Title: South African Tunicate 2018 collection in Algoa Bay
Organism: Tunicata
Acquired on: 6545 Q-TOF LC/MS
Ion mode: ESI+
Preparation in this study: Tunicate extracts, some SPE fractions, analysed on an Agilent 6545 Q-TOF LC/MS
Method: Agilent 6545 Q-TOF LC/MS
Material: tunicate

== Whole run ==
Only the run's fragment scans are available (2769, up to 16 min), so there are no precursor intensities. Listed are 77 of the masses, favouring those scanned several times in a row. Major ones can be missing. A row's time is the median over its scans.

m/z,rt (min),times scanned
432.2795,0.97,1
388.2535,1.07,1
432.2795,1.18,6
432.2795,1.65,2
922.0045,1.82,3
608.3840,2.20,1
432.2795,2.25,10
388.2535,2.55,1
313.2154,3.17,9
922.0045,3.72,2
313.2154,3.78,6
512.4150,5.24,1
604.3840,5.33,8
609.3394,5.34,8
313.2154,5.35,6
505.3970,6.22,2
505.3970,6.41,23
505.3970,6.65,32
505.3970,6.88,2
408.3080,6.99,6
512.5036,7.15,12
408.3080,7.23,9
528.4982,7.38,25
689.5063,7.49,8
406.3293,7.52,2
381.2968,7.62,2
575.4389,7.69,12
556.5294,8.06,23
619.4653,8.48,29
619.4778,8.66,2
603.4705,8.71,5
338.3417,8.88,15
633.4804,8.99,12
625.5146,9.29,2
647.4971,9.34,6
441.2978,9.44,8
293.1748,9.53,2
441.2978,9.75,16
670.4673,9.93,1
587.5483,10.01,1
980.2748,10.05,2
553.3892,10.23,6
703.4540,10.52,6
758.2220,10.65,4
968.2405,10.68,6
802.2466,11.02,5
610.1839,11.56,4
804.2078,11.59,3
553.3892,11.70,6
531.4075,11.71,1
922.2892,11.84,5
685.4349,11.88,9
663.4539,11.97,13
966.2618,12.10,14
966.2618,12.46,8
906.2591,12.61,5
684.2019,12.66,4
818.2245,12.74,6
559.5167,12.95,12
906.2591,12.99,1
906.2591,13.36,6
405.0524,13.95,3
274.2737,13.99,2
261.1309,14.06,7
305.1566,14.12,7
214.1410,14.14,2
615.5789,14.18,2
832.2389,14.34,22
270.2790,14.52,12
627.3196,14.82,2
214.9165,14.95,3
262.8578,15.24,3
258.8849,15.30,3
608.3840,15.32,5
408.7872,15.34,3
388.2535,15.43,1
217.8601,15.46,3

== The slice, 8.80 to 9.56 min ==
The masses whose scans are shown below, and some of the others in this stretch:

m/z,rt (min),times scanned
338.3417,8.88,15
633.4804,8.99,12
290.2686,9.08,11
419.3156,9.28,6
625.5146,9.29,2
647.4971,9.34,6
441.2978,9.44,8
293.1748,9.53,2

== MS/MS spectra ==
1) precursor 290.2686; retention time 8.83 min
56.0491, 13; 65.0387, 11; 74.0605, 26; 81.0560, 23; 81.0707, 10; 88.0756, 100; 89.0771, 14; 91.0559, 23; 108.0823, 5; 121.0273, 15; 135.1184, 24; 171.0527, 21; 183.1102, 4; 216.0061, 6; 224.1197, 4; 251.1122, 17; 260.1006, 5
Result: The ion is C16H36NO3+.
Assigned peaks: 56.0491 C3H6N+ | 65.0387 C5H5+ | 74.0605 C3H8NO+ | 81.0707 C6H9+ | 88.0756 C4H10NO+

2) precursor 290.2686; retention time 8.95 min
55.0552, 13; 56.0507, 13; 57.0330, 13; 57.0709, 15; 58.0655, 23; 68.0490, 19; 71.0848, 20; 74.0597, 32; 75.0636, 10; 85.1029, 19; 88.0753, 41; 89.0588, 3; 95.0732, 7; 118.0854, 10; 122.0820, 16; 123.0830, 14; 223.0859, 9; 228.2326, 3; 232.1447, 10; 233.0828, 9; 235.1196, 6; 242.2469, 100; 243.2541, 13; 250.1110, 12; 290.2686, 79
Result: The ion is C16H36NO3+. Likely class: Organonitrogen compounds.
Chance of each structure for C16H35NO3 [M+H]+: N,N-bis(2-hydroxyethyl)dodecan-1-amine oxide, CCCCCCCCCCCC[N+]([O-])(CCO)CCO, p=0.30 | not listed, p=0.70
Assigned peaks: 57.0330 C3H5O+ | 58.0655 C3H8N+ | 68.0490 C4H6N+ | 71.0848 C5H11+ | 74.0597 C3H8NO+ | 88.0753 C4H10NO+ | 118.0854 C5H12NO2+ | 122.0820 C4H12NO3+ | 242.2469 C15H32NO+ (loss of CH4O2) | 290.2686 C16H36NO3+ precursor

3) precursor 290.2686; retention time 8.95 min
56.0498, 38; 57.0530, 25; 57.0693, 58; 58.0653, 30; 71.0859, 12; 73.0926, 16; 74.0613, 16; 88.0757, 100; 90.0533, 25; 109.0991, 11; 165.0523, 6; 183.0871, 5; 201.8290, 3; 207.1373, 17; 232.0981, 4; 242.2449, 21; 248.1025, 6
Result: C16H36NO3+; most likely C16H35NO3 as [M+H]+. No structure assigned. Likely class: Organonitrogen compounds. A better scan would help confirm this.
Chance of each structure for C16H35NO3 [M+H]+: N,N-bis(2-hydroxyethyl)dodecan-1-amine oxide, CCCCCCCCCCCC[N+]([O-])(CCO)CCO, p=0.44 | not listed, p=0.56
Assigned peaks: 56.0498 C3H6N+ | 57.0693 C4H9+ | 58.0653 C3H8N+ | 71.0859 C5H11+ | 88.0757 C4H10NO+

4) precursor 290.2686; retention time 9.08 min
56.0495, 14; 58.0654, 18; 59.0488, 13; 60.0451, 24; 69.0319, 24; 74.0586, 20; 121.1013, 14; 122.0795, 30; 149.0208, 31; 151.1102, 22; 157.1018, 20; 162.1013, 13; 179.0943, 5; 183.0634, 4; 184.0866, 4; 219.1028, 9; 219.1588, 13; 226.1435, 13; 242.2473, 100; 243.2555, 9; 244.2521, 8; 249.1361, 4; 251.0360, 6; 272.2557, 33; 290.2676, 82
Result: C16H36NO3+; most likely C16H35NO3 as [M+H]+. No structure assigned.

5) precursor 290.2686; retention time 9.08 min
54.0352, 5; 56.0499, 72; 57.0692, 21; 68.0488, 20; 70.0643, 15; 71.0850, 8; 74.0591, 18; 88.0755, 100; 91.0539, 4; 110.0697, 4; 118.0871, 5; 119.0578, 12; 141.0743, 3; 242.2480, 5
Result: The ion is C16H36NO3+. Likely class: Organonitrogen compounds.
Assigned peaks: 56.0499 C3H6N+ | 57.0692 C4H9+ | 68.0488 C4H6N+ | 70.0643 C4H8N+ | 71.0850 C5H11+ | 74.0591 C3H8NO+ | 88.0755 C4H10NO+ | 118.0871 C5H12NO2+ | 242.2480 C15H32NO+ (loss of CH4O2)

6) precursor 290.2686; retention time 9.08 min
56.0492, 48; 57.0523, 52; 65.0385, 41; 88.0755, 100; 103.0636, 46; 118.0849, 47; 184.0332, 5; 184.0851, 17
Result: Tentative composition C16H36NO3+.
Chance of each structure: 16-hydroxypalmitic acid, O=C(O)CCCCCCCCCCCCCCCO as [M+NH4]+, p=0.29 | 1-[bis(2-hydroxyethyl)amino]dodecan-2-ol, CCCCCCCCCCC(O)CN(CCO)CCO as [M+H]+, p=0.06 | N,N-bis(2-hydroxyethyl)dodecan-1-amine oxide, CCCCCCCCCCCC[N+]([O-])(CCO)CCO as [M+H]+, p=0.05 | not listed, p=0.60
Assigned peaks: 56.0492 C3H6N+ | 65.0385 C5H5+ | 88.0755 C4H10NO+

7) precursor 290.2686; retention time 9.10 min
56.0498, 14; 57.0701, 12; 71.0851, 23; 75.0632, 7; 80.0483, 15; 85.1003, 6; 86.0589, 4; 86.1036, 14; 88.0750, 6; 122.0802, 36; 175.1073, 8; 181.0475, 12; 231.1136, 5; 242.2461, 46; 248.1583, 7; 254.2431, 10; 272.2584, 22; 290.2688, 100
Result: C16H36NO3+; most likely C16H35NO3 as [M+H]+. No structure assigned.

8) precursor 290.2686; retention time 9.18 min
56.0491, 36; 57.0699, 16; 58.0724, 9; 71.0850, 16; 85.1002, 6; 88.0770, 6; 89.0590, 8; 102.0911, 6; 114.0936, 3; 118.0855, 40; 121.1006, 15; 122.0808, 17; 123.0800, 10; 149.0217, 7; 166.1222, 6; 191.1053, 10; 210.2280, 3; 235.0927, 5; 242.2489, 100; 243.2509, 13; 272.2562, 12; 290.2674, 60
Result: The ion is C16H36NO3+.
Assigned peaks: 56.0491 C3H6N+ | 57.0699 C4H9+ | 71.0850 C5H11+ | 85.1002 C6H13+ | 102.0911 C5H12NO+ | 118.0855 C5H12NO2+ | 121.1006 C9H13+ | 122.0808 C4H12NO3+ | 123.0800 C8H11O+ | 242.2489 C15H32NO+ (loss of CH4O2) | 290.2674 C16H36NO3+ precursor

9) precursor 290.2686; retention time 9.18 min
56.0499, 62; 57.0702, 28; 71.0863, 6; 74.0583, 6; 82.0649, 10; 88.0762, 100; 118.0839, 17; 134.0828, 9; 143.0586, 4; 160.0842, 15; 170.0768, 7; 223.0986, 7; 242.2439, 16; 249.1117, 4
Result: The ion is C16H36NO3+. A better scan would help confirm this.
Chance of each structure for C16H32O3 [M+NH4]+: hydroxyhexadecanoate, CCCCCCCCCCCCCCC(O)C(=O)O, p=0.08 | 16-hydroxypalmitic acid, O=C(O)CCCCCCCCCCCCCCCO, p=0.03 | not listed, p=0.89
Assigned peaks: 56.0499 C3H6N+ | 57.0702 C4H9+ | 71.0863 C5H11+ | 82.0649 C5H8N+ | 88.0762 C4H10NO+

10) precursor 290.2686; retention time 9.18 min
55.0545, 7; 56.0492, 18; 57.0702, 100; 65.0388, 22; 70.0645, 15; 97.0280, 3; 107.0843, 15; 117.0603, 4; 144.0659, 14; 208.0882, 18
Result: Tentative composition C16H36NO3+.
Chance of each structure for C16H32O3 [M+NH4]+: hydroxyhexadecanoate, CCCCCCCCCCCCCCC(O)C(=O)O, p=0.05 | Hexadecanoic acid, 8-hydroxy-, (S)-, CCCCCCCCC(O)CCCCCCC(=O)O, p=0.05 | 9-hydroxyhexadecanoic acid, CCCCCCCC(O)CCCCCCCC(=O)O, p=0.04 | octyl 8-hydroxyoctanoate, CCCCCCCCOC(=O)CCCCCCCO (in silico), p=0.03 | not listed, p=0.83
Assigned peaks: 55.0545 C4H7+ | 56.0492 C3H6N+ | 57.0702 C4H9+ | 65.0388 C5H5+ | 70.0645 C4H8N+

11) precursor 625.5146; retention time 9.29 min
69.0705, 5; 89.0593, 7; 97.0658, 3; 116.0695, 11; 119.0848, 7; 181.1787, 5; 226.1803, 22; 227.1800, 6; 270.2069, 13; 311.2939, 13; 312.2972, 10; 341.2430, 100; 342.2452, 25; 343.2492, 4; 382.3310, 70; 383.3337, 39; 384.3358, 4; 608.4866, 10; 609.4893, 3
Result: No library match. Formula: undetermined. Precursor loses NH3 to 608.4866. Low-mass fragments fit 119.0848 C9H11+, 89.0593 C4H9O2+.

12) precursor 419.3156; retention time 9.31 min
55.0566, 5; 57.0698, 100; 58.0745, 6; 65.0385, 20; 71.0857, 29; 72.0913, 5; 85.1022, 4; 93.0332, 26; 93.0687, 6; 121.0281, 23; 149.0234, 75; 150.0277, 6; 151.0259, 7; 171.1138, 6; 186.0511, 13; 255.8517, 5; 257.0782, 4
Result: Putatively Diisononyl phthalate (C26H42O4, [M+H]+): C(CCCCCC(C)C)OC(=O)c1ccccc1C(=O)OCCCCCCC(C)C A positional isomer or stereoisomer could give the same spectrum.
Assigned peaks: 57.0698 C4H9+ | 65.0385 C5H5+ | 71.0857 C5H11+ | 93.0332 C6H5O+ | 121.0281 C7H5O2+ | 149.0234 C8H5O3+

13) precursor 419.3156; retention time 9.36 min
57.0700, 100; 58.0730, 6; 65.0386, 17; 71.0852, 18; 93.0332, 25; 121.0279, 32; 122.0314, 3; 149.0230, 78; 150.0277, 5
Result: [M+H]+, C26H42O4, CC(C)CCCCCCOC(=O)c1ccccc1C(=O)OCCCCCCC(C)C, Diisononyl phthalate [level 2] Regioisomers cannot be ruled out by MS2. Belongs to Benzenoids > Benzene and substituted derivatives.
Assigned peaks: 57.0700 C4H9+ | 65.0386 C5H5+ | 71.0852 C5H11+ | 93.0332 C6H5O+ | 121.0279 C7H5O2+ | 149.0230 C8H5O3+

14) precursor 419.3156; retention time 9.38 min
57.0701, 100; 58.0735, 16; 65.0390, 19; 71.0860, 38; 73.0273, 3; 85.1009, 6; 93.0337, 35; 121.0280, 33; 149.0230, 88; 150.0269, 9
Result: Neutral formula C26H42O4 ([M+H]+); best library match Diisononyl phthalate, SMILES CC(C)CCCCCCOC(=O)c1ccccc1C(=O)OCCCCCCC(C)C. Isomers are not excluded.
Assigned peaks: 57.0701 C4H9+ | 65.0390 C5H5+ | 71.0860 C5H11+ | 93.0337 C6H5O+ | 121.0280 C7H5O2+ | 149.0230 C8H5O3+

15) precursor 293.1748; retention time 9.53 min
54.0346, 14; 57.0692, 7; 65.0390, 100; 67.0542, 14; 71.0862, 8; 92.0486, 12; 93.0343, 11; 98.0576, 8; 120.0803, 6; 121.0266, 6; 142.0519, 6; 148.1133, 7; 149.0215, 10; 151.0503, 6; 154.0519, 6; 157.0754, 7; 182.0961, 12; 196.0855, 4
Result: C17H25O4+; most likely C17H24O4 as [M+H]+. No structure assigned.
Chance of each structure for C17H24O4 [M+H]+: 2-nonoxycarbonylbenzoic acid, CCCCCCCCCOC(=O)c1ccccc1C(=O)O, p=0.14 | 1-O-butyl 2-O-pentyl benzene-1,2-dicarboxylate, CCCCCOC(=O)c1ccccc1C(=O)OCCCC, p=0.14 | monoisononyl phthalate, CC(C)CCCCCCOC(=O)c1ccccc1C(=O)O, p=0.08 | CCCCOC(=O)c1ccccc1C(=O)OCC(C)(C)C, p=0.07 | not listed, p=0.57
Assigned peaks: 57.0692 C4H9+ | 65.0390 C5H5+ | 67.0542 C5H7+ | 71.0862 C5H11+ | 93.0343 C6H5O+

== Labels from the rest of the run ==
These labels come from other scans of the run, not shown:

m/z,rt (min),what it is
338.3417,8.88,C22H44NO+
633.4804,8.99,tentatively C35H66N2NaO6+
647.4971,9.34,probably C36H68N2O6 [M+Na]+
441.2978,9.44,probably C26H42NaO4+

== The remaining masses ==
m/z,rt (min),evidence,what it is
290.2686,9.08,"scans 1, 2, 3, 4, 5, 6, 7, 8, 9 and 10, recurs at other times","probably C16H35NO3 [M+H]+ (perhaps background, or a peak's tail)"
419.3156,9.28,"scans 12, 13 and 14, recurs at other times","putatively Diisononyl phthalate or an isomer, C26H42O4 [M+H]+, usually a lab contaminant (perhaps background, or a peak's tail)"
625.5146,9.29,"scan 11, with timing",probably [M+H]+ of the molecule that gives 647.4971 (C36H68N2O6)
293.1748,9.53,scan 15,probably C17H24O4 [M+H]+

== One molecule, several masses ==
- At 9.34 min, 2 masses probably come from one molecule, C36H68N2O6: 647.4971 [M+Na]+ and 625.5146 [M+H]+.